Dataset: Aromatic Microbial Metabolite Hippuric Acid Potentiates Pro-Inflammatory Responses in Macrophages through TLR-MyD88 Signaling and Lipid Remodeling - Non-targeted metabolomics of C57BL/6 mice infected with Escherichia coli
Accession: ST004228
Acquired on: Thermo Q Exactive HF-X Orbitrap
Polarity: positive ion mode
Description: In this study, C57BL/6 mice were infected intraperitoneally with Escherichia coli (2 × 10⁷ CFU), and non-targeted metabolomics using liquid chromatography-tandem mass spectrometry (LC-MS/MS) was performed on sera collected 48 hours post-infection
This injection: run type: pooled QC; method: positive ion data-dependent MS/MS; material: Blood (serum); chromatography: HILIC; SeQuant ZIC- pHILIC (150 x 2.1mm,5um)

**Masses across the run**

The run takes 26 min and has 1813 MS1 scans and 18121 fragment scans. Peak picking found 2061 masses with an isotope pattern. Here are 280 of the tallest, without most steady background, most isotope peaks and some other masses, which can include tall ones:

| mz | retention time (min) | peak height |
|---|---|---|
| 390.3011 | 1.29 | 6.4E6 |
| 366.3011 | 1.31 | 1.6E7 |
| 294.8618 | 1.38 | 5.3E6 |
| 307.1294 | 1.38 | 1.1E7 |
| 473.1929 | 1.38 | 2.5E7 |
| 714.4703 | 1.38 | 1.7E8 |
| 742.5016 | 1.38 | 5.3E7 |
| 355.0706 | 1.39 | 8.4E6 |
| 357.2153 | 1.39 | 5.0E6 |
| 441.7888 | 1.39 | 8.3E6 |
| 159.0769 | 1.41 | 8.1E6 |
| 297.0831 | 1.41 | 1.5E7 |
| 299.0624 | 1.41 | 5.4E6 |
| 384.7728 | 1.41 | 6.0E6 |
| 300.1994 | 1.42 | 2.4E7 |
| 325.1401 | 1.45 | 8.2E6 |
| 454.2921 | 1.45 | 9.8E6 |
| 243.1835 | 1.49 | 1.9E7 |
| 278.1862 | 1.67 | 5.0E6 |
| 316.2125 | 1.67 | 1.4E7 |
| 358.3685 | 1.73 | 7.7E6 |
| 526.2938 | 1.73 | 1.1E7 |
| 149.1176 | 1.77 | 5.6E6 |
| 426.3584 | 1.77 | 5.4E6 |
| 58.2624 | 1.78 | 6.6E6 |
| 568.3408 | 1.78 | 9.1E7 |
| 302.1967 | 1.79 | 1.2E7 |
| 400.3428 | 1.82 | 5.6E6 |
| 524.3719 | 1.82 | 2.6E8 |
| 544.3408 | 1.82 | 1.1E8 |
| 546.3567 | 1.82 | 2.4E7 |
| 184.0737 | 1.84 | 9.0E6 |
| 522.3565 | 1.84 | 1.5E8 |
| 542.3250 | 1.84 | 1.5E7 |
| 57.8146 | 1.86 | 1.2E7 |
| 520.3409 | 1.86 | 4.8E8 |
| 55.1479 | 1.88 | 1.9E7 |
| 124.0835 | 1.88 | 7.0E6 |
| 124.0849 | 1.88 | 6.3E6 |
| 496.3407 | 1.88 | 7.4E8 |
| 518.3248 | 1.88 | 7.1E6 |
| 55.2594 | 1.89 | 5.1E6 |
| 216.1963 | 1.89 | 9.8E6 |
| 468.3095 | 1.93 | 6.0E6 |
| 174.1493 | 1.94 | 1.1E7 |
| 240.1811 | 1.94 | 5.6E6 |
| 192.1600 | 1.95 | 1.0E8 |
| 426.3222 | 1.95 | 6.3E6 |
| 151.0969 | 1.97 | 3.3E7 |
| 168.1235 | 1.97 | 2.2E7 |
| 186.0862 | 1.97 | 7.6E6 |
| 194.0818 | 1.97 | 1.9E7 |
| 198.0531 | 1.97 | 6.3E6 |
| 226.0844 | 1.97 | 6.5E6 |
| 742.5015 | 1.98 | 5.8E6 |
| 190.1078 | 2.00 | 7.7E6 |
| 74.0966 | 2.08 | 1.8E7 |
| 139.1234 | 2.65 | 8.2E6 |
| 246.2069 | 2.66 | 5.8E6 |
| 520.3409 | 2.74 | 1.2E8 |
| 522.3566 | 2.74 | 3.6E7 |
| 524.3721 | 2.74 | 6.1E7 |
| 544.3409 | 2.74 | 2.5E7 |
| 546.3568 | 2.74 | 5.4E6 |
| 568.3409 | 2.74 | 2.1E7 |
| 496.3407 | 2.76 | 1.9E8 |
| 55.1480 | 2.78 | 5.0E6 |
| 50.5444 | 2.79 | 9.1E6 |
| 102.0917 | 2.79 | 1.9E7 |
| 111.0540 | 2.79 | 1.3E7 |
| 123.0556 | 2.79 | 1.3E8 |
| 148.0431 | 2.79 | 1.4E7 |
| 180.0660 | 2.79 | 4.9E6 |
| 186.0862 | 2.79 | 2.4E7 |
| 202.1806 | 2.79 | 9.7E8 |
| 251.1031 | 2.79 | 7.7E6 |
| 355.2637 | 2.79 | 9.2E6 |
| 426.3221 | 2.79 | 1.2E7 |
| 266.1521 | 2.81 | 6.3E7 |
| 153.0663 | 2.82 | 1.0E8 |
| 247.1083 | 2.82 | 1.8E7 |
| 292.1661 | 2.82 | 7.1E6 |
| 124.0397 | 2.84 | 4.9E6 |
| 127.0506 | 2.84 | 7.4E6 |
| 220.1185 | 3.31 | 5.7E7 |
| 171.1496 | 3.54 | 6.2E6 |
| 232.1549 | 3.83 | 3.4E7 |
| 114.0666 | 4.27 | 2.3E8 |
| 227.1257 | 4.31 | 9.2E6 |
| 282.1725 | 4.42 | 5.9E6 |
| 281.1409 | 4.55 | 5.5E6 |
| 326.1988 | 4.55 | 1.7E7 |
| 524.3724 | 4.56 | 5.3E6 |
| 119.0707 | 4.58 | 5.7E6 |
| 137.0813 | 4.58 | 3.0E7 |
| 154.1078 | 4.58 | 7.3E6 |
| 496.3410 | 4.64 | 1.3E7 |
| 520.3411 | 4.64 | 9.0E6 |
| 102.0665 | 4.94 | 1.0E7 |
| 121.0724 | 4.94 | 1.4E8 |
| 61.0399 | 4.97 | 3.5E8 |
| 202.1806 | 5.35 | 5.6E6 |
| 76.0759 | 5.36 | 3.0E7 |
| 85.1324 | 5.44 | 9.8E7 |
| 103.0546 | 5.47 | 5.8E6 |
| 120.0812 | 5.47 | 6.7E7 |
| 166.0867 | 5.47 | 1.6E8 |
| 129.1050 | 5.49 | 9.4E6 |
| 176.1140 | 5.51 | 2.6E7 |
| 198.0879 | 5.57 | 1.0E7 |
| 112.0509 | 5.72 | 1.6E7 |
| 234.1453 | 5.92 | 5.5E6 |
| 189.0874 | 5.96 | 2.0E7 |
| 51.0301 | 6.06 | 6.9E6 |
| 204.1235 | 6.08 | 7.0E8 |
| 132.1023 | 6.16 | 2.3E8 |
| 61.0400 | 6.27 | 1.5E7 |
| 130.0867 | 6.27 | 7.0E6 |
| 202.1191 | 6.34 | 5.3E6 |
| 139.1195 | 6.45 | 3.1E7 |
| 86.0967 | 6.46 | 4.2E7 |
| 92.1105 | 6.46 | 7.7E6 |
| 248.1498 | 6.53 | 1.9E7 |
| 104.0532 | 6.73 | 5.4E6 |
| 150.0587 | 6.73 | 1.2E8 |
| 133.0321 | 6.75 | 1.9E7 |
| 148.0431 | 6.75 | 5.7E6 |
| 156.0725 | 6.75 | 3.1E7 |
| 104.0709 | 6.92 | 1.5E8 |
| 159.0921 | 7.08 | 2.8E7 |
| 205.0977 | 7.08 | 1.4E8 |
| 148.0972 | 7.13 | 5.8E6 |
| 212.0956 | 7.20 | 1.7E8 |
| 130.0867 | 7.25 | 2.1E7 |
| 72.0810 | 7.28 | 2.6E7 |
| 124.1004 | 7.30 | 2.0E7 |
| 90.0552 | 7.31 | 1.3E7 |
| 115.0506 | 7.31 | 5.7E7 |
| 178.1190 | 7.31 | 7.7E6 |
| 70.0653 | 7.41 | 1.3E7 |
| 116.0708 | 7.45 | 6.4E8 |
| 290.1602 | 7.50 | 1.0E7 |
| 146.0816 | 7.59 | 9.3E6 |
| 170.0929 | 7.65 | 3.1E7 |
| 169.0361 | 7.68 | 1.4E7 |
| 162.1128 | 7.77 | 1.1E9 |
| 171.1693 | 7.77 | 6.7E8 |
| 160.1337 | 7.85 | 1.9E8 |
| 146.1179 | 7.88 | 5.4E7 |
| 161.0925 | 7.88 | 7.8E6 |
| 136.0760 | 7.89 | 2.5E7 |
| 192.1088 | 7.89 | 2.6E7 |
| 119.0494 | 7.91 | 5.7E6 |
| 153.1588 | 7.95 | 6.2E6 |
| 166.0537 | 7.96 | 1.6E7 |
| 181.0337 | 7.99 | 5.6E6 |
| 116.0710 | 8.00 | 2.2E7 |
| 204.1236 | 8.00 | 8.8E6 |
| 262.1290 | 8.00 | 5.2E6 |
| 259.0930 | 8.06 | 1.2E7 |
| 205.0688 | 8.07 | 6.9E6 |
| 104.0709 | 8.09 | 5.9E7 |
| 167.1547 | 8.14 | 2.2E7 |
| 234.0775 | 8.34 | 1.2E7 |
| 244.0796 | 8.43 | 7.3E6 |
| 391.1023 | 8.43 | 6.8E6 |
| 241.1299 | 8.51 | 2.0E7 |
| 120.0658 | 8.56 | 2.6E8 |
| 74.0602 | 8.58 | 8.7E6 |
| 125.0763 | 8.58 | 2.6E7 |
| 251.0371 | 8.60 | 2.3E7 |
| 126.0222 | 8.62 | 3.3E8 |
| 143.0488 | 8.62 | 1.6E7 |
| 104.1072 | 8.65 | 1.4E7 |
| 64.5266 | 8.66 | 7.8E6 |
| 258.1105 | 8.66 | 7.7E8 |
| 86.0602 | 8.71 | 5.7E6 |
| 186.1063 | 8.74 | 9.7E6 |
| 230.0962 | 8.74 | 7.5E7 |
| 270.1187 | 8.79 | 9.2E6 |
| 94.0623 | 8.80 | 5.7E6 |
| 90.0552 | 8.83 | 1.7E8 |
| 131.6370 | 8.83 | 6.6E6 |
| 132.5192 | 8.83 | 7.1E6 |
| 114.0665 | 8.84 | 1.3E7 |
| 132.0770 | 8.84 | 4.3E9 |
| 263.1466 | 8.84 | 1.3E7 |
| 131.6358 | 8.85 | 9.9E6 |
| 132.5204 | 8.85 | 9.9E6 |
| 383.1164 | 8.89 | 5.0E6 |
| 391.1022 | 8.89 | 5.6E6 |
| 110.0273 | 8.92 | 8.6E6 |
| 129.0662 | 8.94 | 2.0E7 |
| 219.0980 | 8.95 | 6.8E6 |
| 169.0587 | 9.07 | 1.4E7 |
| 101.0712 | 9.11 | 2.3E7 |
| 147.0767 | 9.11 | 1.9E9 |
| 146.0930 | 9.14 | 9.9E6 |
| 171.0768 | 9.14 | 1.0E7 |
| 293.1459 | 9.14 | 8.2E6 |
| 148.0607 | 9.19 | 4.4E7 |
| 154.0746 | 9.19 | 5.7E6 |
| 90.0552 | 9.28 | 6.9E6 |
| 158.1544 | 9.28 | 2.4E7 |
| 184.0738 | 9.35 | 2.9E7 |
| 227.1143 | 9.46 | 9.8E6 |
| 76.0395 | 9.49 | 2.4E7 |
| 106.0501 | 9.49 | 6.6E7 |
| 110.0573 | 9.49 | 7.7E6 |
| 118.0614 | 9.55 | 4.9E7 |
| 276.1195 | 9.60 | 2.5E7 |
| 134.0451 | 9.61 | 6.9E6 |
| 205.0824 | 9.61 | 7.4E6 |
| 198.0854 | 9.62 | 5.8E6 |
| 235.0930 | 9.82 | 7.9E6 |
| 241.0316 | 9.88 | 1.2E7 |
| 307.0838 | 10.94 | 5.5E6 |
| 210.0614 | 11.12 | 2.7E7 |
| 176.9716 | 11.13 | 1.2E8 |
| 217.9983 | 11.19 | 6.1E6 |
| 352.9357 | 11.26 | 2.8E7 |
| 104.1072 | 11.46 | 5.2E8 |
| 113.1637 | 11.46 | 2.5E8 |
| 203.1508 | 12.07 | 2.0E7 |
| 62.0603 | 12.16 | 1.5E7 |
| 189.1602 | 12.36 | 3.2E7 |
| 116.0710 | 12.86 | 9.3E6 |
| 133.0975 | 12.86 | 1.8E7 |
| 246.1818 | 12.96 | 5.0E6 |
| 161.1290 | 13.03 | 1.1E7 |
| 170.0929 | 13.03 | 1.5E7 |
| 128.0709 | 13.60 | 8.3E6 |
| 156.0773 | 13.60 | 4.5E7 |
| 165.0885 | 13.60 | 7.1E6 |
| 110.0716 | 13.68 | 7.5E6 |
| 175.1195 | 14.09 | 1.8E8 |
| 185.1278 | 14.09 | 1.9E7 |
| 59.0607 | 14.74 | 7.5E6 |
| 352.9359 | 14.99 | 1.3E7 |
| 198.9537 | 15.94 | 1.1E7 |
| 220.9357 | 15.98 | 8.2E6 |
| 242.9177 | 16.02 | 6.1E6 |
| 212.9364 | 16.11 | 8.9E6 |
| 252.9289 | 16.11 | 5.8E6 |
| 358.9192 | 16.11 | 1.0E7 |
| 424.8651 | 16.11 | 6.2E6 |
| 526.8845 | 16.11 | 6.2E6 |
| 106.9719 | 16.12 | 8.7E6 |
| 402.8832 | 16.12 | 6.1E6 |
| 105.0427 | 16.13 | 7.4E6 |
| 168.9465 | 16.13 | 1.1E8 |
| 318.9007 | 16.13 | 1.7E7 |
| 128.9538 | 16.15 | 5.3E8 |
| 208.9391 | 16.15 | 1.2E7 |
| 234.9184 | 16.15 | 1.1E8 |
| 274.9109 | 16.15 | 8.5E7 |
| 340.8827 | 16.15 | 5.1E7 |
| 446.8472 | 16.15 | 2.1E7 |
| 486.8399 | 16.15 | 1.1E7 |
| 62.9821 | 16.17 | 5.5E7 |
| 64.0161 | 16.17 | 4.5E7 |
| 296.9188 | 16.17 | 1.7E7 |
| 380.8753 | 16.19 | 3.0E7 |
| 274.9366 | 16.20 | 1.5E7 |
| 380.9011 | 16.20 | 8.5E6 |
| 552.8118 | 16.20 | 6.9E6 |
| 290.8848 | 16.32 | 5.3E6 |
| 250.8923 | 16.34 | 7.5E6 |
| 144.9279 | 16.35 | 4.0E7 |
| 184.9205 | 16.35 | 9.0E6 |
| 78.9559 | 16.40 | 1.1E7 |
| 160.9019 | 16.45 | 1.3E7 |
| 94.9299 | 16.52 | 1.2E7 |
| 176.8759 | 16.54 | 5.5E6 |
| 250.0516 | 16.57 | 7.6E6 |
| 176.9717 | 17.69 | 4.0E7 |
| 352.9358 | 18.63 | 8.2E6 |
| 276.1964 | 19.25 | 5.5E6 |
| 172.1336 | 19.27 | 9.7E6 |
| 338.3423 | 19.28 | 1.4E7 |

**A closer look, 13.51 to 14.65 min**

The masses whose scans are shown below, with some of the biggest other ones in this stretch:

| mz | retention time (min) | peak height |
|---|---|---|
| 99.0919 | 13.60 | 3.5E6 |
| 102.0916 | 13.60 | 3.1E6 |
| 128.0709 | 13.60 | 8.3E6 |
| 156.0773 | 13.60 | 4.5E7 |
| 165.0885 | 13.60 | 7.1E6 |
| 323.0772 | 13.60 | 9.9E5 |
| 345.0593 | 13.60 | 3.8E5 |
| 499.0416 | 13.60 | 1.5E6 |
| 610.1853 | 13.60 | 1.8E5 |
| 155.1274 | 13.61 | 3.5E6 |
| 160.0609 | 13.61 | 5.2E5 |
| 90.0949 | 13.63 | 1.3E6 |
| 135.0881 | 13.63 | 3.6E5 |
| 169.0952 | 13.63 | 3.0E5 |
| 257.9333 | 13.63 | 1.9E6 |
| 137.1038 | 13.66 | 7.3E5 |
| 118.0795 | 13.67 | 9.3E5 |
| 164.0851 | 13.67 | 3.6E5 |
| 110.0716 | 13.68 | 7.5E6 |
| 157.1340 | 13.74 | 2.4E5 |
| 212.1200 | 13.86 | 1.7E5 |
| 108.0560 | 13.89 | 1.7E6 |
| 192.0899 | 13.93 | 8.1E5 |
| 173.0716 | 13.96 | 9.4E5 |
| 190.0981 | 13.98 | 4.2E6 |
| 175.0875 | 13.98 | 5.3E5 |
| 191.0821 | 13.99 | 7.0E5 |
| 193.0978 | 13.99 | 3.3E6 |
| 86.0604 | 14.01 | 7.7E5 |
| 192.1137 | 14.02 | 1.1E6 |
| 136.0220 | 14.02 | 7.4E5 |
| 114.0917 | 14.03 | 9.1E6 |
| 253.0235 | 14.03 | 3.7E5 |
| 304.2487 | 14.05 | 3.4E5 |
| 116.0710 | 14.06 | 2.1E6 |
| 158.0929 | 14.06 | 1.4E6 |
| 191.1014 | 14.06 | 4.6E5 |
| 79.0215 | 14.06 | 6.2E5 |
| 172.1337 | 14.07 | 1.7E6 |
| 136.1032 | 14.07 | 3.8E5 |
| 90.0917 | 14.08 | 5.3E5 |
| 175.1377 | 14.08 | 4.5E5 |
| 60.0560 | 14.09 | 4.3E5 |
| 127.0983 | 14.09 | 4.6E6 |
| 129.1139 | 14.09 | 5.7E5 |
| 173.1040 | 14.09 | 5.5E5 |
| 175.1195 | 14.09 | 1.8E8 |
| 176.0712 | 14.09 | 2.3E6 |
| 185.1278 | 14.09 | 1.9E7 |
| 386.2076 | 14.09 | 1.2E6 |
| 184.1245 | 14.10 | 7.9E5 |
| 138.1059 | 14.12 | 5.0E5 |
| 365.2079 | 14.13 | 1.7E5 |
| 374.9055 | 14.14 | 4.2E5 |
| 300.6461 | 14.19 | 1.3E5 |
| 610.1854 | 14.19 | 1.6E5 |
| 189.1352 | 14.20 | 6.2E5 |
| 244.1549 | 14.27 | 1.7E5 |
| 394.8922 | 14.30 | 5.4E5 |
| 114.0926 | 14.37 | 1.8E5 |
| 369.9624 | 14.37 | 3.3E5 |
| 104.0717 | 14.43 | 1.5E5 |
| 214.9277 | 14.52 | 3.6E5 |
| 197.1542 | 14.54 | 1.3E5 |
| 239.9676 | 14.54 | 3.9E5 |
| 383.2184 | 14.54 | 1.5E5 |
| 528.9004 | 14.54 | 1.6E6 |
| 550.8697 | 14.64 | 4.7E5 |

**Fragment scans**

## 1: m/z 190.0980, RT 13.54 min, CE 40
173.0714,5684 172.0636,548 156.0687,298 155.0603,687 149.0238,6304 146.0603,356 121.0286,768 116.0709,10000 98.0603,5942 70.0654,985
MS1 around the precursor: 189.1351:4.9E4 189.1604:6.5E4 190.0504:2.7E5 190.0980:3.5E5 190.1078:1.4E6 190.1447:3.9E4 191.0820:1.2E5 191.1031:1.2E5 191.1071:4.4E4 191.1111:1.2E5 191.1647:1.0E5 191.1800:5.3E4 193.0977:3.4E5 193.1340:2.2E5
Neutral losses: NH3 to 173.0714. Fragments with one fitting formula: 98.0603 C5H8NO+, 70.0654 C4H8N+. The spectrum may be mixed.

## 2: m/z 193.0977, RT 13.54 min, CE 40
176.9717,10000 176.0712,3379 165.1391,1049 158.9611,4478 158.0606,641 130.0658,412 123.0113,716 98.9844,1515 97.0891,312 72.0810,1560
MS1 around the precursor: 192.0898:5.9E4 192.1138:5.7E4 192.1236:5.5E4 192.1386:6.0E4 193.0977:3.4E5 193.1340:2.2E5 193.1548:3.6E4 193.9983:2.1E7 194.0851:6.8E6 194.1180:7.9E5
Ion formula probably C10H13N2O2+. Some main peaks are unassigned, so the spectrum may be mixed.

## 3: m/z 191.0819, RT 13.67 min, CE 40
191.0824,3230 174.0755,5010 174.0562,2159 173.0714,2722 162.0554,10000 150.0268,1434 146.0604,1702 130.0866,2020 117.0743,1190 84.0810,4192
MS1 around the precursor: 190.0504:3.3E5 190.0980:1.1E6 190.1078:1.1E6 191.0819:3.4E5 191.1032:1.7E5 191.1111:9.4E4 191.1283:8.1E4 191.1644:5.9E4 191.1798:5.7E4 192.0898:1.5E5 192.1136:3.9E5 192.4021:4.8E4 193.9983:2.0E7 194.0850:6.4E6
Ion formula C10H11N2O2+; adduct and structure open.
Annotated peaks:
  191.0824 C10H11N2O2+ (precursor)
  174.0562 C10H8NO2+ (NH3 lost)
  173.0714 C10H9N2O+ (H2O lost)
  162.0554 C9H8NO2+ (CH3N lost)
  146.0604 C9H8NO+ (CH3NO lost)

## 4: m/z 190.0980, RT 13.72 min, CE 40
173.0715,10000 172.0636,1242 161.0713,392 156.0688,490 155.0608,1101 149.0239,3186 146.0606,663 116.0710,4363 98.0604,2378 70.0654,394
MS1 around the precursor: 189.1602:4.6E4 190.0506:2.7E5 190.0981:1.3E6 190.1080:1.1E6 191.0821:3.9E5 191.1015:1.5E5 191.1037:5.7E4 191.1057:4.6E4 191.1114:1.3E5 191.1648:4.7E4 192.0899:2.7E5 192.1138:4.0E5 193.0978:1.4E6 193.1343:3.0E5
Ion formula C10H12N3O+; adduct and structure open.
Annotated peaks:
  173.0715 C10H9N2O+ (NH3 lost)
  172.0636 C10H8N2O+•
  155.0608 C10H7N2+ (H2O + NH3 lost)
  146.0606 C9H8NO+ (CH4N2 lost)
  98.0604 C5H8NO+ (C5H4N2 lost)

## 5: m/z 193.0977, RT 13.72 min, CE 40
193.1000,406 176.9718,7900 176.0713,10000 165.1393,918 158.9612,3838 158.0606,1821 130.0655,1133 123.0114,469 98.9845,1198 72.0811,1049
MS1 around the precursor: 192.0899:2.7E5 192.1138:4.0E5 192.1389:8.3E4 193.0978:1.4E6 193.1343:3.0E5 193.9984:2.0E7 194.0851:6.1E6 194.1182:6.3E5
Ion formula probably C10H13N2O2+.
Annotated peaks:
  176.0713 C10H10NO2+ (NH3 lost)
  158.0606 C10H8NO+ (H2O + NH3 lost)
  130.0655 C9H8N+ (CH5NO2 lost)
  72.0811 C4H10N+
Structure candidates for C10H12N2O2 [M+H]+, most likely first:
  5,6-Dihydroxytryptamine, NCCc1c[nH]c2cc(O)c(O)cc12 12%
  5,7-Dihydroxytryptamine, NCCc1c[nH]c2c(O)cc(O)cc12 5%
  6,7-Dihydroxytryptamine, NCCc1c[nH]c2c(O)c(O)ccc12 4%
  4,5-Dihydroxytryptamine, NCCc1c[nH]c2ccc(O)c(O)c12 3%
  not listed 76%

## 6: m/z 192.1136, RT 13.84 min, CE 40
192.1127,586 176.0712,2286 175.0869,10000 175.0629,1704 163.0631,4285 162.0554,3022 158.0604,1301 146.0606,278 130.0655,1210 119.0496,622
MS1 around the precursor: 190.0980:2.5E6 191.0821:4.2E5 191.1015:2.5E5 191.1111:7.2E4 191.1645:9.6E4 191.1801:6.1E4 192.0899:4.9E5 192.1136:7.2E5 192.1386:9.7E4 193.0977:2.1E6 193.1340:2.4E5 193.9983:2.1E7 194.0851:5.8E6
Likely formula C10H13N3O ([M+H]+, ion C10H14N3O+). Some main peaks are unassigned, so the spectrum may be mixed.

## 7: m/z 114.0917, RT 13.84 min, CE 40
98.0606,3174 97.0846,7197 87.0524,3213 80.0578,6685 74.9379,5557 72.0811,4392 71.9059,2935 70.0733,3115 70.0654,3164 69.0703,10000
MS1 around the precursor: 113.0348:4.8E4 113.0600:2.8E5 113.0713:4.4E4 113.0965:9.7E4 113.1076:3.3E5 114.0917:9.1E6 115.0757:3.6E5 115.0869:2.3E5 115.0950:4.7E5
Likely formula C6H11NO ([M+H]+, ion C6H12NO+). Some main peaks are unassigned, so the spectrum may be mixed.

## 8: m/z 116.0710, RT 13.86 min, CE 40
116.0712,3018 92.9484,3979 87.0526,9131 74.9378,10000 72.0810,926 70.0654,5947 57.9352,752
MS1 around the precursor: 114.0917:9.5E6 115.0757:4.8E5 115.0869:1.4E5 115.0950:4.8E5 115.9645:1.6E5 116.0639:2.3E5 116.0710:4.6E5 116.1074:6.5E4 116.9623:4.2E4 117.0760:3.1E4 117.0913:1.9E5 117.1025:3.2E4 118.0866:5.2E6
Ion formula probably C5H10NO2+. Some main peaks are unassigned, so the spectrum may be mixed. The spectrum may be mixed.

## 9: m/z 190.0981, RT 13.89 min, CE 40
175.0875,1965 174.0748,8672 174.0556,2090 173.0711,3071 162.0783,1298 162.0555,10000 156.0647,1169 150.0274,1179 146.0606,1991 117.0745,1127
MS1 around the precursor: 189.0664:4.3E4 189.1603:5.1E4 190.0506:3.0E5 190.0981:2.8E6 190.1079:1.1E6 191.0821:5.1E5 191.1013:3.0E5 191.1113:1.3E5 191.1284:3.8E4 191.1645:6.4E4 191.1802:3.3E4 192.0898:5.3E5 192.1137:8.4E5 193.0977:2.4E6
Ion formula probably C10H12N3O+. Some main peaks are unassigned, so the spectrum may be mixed.

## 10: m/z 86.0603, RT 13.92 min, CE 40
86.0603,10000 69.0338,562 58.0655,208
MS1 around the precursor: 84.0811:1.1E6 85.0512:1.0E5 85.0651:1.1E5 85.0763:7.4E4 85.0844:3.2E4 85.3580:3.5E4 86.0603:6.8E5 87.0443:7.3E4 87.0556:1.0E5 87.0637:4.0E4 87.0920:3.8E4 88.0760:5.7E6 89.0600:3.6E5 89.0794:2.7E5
Likely formula C4H7NO ([M+H]+, ion C4H8NO+).
Annotated peaks:
  86.0603 C4H8NO+ (precursor)
  69.0338 C4H5O+ (NH3 lost)
  58.0655 C3H8N+ (CO lost)

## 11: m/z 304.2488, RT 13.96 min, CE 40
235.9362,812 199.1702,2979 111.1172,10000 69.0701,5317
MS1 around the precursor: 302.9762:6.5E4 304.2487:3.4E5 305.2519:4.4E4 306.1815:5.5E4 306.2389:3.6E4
Likely 2,2,4-Trimethyl-1,3-pentadienol diisobutyrate, CC(C)C(=O)OCC(C)(C)C(OC(=O)C(C)C)C(C)C or a close isomer (C16H30O4, [M+NH4]+). Class: Carboxylic acids and derivatives.
Annotated peaks:
  199.1702 C12H23O2+
  111.1172 C8H15+
  69.0701 C5H9+
Structure candidates for C16H30O4 [M+NH4]+, most likely first:
  2,2,4-Trimethyl-1,3-pentadienol diisobutyrate, CC(C)C(=O)OCC(C)(C)C(OC(=O)C(C)C)C(C)C 45%
  not listed 55%

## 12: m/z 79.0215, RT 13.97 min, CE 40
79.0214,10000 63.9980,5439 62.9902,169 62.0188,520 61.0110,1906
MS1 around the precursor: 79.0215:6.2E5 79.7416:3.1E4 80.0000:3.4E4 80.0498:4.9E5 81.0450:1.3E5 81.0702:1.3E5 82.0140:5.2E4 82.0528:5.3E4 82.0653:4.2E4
Likely Dimethyl sulfoxide, C[S+](C)[O-] or a close isomer (C2H6OS, [M+H]+).
Annotated peaks:
  79.0214 C2H7OS+ (precursor)
  61.0110 C2H5S+ (H2O lost)
Structure candidates for C2H6OS [M+H]+, most likely first:
  Dimethyl sulfoxide, C[S+](C)[O-] 45%
  not listed 55%

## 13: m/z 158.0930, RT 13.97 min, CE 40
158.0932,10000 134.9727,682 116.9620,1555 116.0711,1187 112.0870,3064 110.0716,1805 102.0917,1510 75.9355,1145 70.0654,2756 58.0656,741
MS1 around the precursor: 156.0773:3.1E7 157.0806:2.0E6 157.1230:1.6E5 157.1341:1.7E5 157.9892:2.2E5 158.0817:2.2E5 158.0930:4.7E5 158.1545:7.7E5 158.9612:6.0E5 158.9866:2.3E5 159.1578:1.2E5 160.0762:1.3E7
Likely formula C6H11N3O2 ([M+H]+, ion C6H12N3O2+). The spectrum may be mixed.
Annotated peaks:
  158.0932 C6H12N3O2+ (precursor)
  116.0711 C5H10NO2+ (CH2N2 lost)
  112.0870 C5H10N3+ (CH2O2 lost)
  110.0716 C5H8N3+ (CH4O2 lost)
  102.0917 C5H12NO+ (CN2O lost)
  70.0654 C4H8N+ (C2H4N2O2 lost)
  58.0656 C3H8N+

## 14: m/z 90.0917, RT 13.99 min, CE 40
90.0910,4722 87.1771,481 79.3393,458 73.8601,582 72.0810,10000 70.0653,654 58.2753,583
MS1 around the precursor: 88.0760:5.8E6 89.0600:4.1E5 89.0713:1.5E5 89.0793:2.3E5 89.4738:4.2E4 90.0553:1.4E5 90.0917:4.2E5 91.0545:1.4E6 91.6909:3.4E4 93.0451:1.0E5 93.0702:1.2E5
Ion formula C4H12NO+; adduct and structure open. Class: Organonitrogen compounds. May be an in-source fragment.
Annotated peaks:
  90.0910 C4H12NO+ (precursor)
  72.0810 C4H10N+ (H2O lost)

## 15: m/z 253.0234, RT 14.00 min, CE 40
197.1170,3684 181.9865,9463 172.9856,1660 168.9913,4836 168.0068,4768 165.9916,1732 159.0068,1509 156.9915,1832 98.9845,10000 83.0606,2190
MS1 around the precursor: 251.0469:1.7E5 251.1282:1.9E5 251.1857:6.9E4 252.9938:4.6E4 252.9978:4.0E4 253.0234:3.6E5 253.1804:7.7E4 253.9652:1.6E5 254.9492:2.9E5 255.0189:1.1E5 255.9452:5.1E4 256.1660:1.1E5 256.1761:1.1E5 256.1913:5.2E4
Fragments with one fitting formula: 83.0606 C4H7N2+.

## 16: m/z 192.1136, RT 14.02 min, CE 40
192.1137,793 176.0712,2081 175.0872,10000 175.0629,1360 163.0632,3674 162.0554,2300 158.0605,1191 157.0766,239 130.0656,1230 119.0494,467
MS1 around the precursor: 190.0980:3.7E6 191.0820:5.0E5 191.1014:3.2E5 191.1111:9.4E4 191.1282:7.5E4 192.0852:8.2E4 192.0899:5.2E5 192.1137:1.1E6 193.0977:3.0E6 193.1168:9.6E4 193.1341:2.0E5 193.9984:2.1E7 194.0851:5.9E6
Likely formula C10H13N3O ([M+H]+, ion C10H14N3O+).
Annotated peaks:
  192.1137 C10H14N3O+ (precursor)
  175.0872 C10H11N2O+ (NH3 lost)
  130.0656 C9H8N+ (CH6N2O lost)
  119.0494 C8H7O+ (C2H7N3 lost)
Structure candidates for C10H13N3O [M+H]+, most likely first:
  NCCc1c[nH]c2ccc(O)c(N)c12 (in silico) 7%
  NCCc1c[nH]c2cc(O)c(N)cc12 (in silico) 7%
  5-amino-3-(2-aminoethyl)-1H-indol-4-ol, NCCc1c[nH]c2ccc(N)c(O)c12 4%
  NCCc1c[nH]c2cc(N)c(O)cc12 (in silico) 3%
  not listed 79%

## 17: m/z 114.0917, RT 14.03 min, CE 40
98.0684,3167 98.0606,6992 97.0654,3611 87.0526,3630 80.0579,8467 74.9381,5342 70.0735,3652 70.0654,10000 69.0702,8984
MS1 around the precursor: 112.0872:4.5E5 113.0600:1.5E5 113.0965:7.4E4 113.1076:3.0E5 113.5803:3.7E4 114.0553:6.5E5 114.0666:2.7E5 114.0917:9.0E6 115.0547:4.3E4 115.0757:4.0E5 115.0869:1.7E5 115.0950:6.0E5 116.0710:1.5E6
Likely formula C6H11NO ([M+H]+, ion C6H12NO+).
Annotated peaks:
  98.0606 C5H8NO+ (CH4 lost)
  97.0654 C6H9O+ (NH3 lost)
  70.0654 C4H8N+ (C2H4O lost)
  69.0702 C5H9+ (CH3NO lost)
Structure candidates for C6H11NO [M+H]+, most likely first:
  Caprolactam, OC1=NCCCCC1 7%
  5-iminohexan-2-one, CC(=N)CCC(C)=O 3%
  not listed 90%

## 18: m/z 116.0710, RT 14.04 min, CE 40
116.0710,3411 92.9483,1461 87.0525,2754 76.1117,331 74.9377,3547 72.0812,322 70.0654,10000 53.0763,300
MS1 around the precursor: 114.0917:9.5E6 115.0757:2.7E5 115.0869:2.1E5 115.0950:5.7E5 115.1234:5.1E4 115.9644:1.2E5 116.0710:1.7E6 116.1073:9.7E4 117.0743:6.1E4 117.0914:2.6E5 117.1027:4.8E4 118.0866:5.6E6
Ion formula C5H10NO2+; adduct and structure open. Class: Carboxylic acids and derivatives. May be an in-source fragment.
Annotated peaks:
  116.0710 C5H10NO2+ (precursor)
  70.0654 C4H8N+ (CH2O2 lost)

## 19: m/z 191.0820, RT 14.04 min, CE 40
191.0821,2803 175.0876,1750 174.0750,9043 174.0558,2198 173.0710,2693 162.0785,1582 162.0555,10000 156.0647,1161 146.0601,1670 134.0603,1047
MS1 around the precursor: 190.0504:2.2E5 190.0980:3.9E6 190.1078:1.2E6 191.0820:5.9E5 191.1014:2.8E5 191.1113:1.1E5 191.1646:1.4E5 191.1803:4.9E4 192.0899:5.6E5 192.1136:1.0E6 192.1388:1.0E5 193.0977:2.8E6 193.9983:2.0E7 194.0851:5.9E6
Ion formula C10H11N2O2+; adduct and structure open.
Annotated peaks:
  191.0821 C10H11N2O2+ (precursor)
  174.0558 C10H8NO2+ (NH3 lost)
  173.0710 C10H9N2O+ (H2O lost)
  162.0785 C9H10N2O+•
  162.0555 C9H8NO2+ (CH3N lost)
  146.0601 C9H8NO+ (CH3NO lost)
  134.0603 C8H8NO+ (C2H3NO lost)

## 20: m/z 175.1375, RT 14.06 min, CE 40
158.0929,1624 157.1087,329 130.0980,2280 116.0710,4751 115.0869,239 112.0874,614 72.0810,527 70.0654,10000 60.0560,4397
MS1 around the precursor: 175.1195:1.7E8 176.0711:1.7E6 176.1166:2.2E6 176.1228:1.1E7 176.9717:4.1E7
No annotation. The spectrum may be mixed.

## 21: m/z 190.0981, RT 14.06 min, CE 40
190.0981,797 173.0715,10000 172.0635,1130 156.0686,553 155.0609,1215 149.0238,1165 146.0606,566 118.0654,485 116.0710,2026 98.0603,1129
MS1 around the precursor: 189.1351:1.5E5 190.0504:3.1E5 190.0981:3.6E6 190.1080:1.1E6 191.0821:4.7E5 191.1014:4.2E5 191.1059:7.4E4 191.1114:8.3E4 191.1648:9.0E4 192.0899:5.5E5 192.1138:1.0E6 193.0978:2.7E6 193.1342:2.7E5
Likely formula C10H11N3O ([M+H]+, ion C10H12N3O+).
Annotated peaks:
  190.0981 C10H12N3O+ (precursor)
  173.0715 C10H9N2O+ (NH3 lost)
  172.0635 C10H8N2O+•
  155.0609 C10H7N2+ (H2O + NH3 lost)
  146.0606 C9H8NO+ (CH4N2 lost)
  118.0654 C8H8N+ (C2H4N2O lost)
  98.0603 C5H8NO+ (C5H4N2 lost)

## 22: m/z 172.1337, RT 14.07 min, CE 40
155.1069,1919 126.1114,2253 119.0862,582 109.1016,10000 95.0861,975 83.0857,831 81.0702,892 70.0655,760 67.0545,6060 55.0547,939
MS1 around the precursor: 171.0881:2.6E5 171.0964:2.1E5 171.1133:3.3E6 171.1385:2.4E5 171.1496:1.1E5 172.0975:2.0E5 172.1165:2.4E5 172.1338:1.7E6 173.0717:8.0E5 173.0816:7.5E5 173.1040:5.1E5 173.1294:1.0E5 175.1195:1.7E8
Ion formula C9H18NO2+; adduct and structure open.
Annotated peaks:
  155.1069 C9H15O2+ (NH3 lost)
  119.0862 C9H11+ (2 H2O + NH3 lost)
  109.1016 C8H13+ (CH5NO2 lost)
  95.0861 C7H11+ (C2H7NO2 lost)
  83.0857 C6H11+ (C3H7NO2 lost)
  81.0702 C6H9+ (C3H9NO2 lost)
  67.0545 C5H7+
  55.0547 C4H7+

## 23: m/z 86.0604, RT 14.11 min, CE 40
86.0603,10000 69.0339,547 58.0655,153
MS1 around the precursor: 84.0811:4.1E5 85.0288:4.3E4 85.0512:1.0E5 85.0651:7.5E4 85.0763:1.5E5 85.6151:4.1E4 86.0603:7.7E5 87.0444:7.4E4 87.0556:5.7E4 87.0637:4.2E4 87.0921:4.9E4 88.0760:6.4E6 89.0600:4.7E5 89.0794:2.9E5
Likely formula C4H7NO ([M+H]+, ion C4H8NO+).
Annotated peaks:
  86.0603 C4H8NO+ (precursor)
  69.0339 C4H5O+ (NH3 lost)
  58.0655 C3H8N+ (CO lost)

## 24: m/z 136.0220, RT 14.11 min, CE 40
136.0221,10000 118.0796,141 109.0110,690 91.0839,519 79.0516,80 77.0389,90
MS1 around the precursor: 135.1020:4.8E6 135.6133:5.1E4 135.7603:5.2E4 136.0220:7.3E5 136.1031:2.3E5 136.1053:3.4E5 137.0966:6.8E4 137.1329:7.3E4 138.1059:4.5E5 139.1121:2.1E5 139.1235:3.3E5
Ion formula C7H6NS+; adduct and structure open. Class: Benzothiazoles.
Annotated peaks:
  136.0221 C7H6NS+ (precursor)
  109.0110 C6H5S+ (HCN lost)
  77.0389 C6H5+ (CHNS lost)

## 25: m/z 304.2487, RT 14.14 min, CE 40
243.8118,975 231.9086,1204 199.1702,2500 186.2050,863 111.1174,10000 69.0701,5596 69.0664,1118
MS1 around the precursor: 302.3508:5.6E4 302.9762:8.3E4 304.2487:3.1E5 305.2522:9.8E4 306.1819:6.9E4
[M+NH4]+ of C16H30O4; best candidate, uncertain: 2,2,4-Trimethyl-1,3-pentadienol diisobutyrate, CC(C)C(=O)OCC(C)(C)C(OC(=O)C(C)C)C(C)C. Class: Carboxylic acids and derivatives.
Annotated peaks:
  199.1702 C12H23O2+
  111.1174 C8H15+
  69.0701 C5H9+
Structure candidates for C16H30O4 [M+NH4]+, most likely first:
  2,2,4-Trimethyl-1,3-pentadienol diisobutyrate, CC(C)C(=O)OCC(C)(C)C(OC(=O)C(C)C)C(C)C 65%
  2,4,4-trimethylpentane-1,3-diyl bis(2-methylpropanoate), CC(C)C(=O)OCC(C)C(OC(=O)C(C)C)C(C)(C)C 7%
  [2-ethyl-3-(2-methylpropanoyloxy)hexyl] 2-methylpropanoate, CCCC(OC(=O)C(C)C)C(CC)COC(=O)C(C)C 4%
  not listed 24%

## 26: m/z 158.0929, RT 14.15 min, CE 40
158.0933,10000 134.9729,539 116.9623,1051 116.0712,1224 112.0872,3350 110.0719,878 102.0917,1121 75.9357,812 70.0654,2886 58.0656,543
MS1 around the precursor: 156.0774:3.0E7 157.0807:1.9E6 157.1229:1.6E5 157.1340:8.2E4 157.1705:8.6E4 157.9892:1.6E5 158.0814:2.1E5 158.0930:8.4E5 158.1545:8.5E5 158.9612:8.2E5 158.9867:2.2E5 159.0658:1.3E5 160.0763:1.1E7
Likely formula C6H11N3O2 ([M+H]+, ion C6H12N3O2+).
Annotated peaks:
  158.0933 C6H12N3O2+ (precursor)
  116.0712 C5H10NO2+ (CH2N2 lost)
  112.0872 C5H10N3+ (CH2O2 lost)
  110.0719 C5H8N3+ (CH4O2 lost)
  102.0917 C5H12NO+ (CN2O lost)
  70.0654 C4H8N+ (C2H4N2O2 lost)
  58.0656 C3H8N+
Structure candidates for C6H11N3O2 [M+H]+, most likely first:
  NC1=NCCCC(C(=O)O)N1 17%
  not listed 83%

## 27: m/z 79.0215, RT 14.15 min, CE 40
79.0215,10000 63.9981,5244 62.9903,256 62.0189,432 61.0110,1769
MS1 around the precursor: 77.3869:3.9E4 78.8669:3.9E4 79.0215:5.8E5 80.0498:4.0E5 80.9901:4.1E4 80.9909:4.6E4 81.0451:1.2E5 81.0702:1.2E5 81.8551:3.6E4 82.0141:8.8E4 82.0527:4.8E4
Likely Dimethyl sulfoxide, C[S+](C)[O-] or a close isomer (C2H6OS, [M+H]+).
Annotated peaks:
  79.0215 C2H7OS+ (precursor)
  62.9903 CH3OS+ (CH4 lost)
  61.0110 C2H5S+ (H2O lost)
Structure candidates for C2H6OS [M+H]+, most likely first:
  Dimethyl sulfoxide, C[S+](C)[O-] 45%
  not listed 55%

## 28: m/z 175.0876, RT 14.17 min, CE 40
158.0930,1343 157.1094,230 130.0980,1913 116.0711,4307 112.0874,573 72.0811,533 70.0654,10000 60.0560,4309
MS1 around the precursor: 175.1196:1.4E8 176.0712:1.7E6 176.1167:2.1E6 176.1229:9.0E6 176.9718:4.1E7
Fragments with one fitting formula: 112.0874 C5H10N3+. The spectrum may be mixed.

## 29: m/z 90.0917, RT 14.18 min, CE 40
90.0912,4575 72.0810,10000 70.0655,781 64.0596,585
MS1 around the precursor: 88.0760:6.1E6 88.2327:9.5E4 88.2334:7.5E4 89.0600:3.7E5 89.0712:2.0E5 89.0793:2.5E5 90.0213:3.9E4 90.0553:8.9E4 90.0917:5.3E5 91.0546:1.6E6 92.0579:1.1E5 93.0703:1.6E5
Ion formula C4H12NO+; adduct and structure open. May be an in-source fragment.
Annotated peaks:
  90.0912 C4H12NO+ (precursor)
  72.0810 C4H10N+ (H2O lost)

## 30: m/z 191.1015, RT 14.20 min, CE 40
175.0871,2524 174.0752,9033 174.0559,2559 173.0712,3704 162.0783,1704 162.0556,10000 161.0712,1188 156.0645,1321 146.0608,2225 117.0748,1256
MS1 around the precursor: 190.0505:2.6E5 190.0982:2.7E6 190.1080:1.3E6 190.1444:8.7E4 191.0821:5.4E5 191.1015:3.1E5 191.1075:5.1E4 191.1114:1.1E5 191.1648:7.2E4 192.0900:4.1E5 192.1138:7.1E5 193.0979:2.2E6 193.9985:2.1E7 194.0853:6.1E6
Ion formula C10H12N3O+; adduct and structure open. What was isolated is the M+1 isotope of that ion. The spectrum may be mixed.

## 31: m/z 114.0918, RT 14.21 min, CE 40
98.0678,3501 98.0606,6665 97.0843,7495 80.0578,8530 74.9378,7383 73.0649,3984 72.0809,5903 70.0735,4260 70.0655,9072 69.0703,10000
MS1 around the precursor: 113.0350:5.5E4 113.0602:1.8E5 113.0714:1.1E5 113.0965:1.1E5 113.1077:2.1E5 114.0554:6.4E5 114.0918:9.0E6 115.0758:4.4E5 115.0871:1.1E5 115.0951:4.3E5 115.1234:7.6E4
Ion formula C6H12NO+; adduct and structure open.
Annotated peaks:
  98.0606 C5H8NO+ (CH4 lost)
  73.0649 C4H9O+ (C2H3N lost)
  72.0809 C4H10N+ (C2H2O lost)
  70.0655 C4H8N+ (C2H4O lost)
  69.0703 C5H9+ (CH3NO lost)

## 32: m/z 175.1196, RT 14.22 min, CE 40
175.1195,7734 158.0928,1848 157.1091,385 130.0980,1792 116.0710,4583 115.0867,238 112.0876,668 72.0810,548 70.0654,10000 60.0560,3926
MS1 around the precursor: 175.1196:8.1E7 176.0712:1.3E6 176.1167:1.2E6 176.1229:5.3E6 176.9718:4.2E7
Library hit: Arginine; C6H14N4O2; [M+H]+; N=C(N)NCCCC(N)C(=O)O.
Annotated peaks:
  175.1195 C6H15N4O2+ (precursor)
  158.0928 C6H12N3O2+ (NH3 lost)
  157.1091 C6H13N4O+ (H2O lost)
  130.0980 C5H12N3O+ (CH3NO lost)
  116.0710 C5H10NO2+ (*CCCC(N)C(=O)O)
  115.0867 C5H11N2O+ (CH4N2O lost)
  112.0876 C5H10N3+ (CH5NO2 lost)
  72.0810 C4H10N+
  70.0654 C4H8N+

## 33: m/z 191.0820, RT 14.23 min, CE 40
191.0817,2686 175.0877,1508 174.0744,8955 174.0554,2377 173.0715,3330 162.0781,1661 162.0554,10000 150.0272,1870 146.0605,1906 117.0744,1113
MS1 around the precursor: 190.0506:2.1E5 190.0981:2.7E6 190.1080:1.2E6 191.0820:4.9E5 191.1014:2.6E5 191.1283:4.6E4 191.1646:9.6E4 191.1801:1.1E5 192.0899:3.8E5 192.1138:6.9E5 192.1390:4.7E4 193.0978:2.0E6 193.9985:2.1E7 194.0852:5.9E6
Ion formula C10H11N2O2+; adduct and structure open.
Annotated peaks:
  191.0817 C10H11N2O2+ (precursor)
  174.0554 C10H8NO2+ (NH3 lost)
  173.0715 C10H9N2O+ (H2O lost)
  162.0554 C9H8NO2+ (CH3N lost)
  146.0605 C9H8NO+ (CH3NO lost)

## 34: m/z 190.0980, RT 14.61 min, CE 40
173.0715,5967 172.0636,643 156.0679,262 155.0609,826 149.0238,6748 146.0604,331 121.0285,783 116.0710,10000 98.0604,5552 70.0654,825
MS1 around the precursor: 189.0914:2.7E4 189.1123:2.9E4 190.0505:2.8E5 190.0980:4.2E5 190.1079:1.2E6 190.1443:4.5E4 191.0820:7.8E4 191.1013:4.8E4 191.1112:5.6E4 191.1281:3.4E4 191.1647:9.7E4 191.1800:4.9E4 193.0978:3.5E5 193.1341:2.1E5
Ion formula C10H12N3O+; adduct and structure open. Some main peaks are unassigned, so the spectrum may be mixed. The spectrum may be mixed.

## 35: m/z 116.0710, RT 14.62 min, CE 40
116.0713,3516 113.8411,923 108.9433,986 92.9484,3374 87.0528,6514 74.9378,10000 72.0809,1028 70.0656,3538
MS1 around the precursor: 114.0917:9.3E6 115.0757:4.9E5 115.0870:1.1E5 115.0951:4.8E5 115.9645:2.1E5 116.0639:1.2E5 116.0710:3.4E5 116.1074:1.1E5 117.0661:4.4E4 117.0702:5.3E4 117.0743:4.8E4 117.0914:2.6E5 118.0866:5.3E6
Ion formula probably C5H10NO2+. May be an in-source fragment. Some main peaks are unassigned, so the spectrum may be mixed. The spectrum may be mixed.

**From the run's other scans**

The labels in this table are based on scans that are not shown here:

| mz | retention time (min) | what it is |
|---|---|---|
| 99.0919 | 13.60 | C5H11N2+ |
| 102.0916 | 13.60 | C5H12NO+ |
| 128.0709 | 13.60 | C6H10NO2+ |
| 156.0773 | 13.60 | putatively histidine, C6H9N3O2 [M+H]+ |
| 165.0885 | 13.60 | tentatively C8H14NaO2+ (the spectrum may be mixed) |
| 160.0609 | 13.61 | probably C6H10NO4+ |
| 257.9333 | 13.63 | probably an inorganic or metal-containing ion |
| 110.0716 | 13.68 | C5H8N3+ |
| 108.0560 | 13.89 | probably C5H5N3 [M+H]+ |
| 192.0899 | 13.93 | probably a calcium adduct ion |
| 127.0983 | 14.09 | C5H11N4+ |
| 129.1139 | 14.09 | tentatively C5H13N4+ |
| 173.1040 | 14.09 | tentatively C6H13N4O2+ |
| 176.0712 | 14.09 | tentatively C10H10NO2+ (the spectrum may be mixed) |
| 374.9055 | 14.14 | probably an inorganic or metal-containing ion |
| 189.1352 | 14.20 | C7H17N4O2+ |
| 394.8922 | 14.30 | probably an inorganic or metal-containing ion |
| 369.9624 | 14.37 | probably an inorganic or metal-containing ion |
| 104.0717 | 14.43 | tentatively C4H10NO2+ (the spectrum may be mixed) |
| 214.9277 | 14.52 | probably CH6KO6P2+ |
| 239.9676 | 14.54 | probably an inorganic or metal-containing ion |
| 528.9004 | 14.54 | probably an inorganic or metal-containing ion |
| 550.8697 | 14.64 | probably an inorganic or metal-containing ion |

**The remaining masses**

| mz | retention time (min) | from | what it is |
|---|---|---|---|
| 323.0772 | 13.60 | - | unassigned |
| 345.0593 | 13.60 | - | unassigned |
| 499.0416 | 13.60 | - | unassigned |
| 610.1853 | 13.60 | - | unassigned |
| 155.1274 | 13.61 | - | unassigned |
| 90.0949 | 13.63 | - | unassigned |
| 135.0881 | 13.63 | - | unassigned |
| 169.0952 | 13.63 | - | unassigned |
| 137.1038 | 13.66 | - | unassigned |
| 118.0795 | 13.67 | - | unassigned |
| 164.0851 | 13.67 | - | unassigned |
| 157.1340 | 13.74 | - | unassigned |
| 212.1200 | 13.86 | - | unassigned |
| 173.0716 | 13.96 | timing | probably [M+H-NH3]+ of the molecule that gives 190.0981 (C10H11N3O) |
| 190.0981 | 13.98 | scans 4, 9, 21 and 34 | probably C10H11N3O [M+H]+ |
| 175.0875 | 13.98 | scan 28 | unassigned |
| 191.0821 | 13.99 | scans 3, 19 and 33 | C10H11N2O2+ |
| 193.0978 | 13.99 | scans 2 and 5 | tentatively C10H13N2O2+ (the spectrum may be mixed) |
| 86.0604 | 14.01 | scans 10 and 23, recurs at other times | probably C4H7NO [M+H]+ (perhaps background, or a peak's tail) |
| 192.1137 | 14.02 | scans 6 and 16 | probably C10H13N3O [M+H]+ (the spectrum may be mixed) |
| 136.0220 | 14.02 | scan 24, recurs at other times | C7H6NS+ (perhaps background, or a peak's tail) |
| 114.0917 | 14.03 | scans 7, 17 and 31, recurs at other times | probably C6H11NO [M+H]+ (the spectrum may be mixed) (perhaps background, or a peak's tail) |
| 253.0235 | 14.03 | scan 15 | unassigned |
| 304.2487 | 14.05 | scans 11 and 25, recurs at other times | likely 2,2,4-Trimethyl-1,3-pentadienol diisobutyrate or an isomer, C16H30O4 [M+NH4]+, usually a lab contaminant (perhaps background, or a peak's tail) |
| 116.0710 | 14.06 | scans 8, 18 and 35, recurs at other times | tentatively C5H10NO2+ (the spectrum may be mixed) (perhaps background, or a peak's tail) |
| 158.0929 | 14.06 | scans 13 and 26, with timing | probably [M+H-NH3]+ of the molecule that gives 175.1195 (putatively Arginine) |
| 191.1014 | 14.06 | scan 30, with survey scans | probably an isotope peak of 190.0981 |
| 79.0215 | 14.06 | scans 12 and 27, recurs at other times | likely Dimethyl sulfoxide or an isomer, C2H6OS [M+H]+, usually a lab contaminant (perhaps background, or a peak's tail) |
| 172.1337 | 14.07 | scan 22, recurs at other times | C9H18NO2+ (perhaps background, or a peak's tail) |
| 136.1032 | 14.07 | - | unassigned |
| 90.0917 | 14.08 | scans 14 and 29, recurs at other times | C4H12NO+ (perhaps background, or a peak's tail) |
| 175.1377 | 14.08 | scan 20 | unassigned |
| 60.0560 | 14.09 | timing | probably an in-source fragment of the molecule that gives 175.1195 (putatively Arginine) |
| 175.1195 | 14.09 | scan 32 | putatively Arginine, C6H14N4O2 [M+H]+ |
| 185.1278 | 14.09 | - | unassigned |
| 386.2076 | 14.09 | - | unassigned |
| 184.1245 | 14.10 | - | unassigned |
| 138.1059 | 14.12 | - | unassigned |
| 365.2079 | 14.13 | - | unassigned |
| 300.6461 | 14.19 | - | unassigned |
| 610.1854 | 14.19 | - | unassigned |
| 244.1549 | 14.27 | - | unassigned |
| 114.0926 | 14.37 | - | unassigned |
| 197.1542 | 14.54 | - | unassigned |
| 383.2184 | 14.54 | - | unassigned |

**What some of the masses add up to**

- At 13.98 min, 2 masses probably come from one molecule, C10H11N3O: 190.0981 [M+H]+ and 173.0716 [M+H-NH3]+.
- At 14.09 min, 3 masses probably come from one molecule, putatively Arginine (C6H14N4O2): 175.1195 [M+H]+, 158.0929 [M+H-NH3]+ and 60.0560 fragment.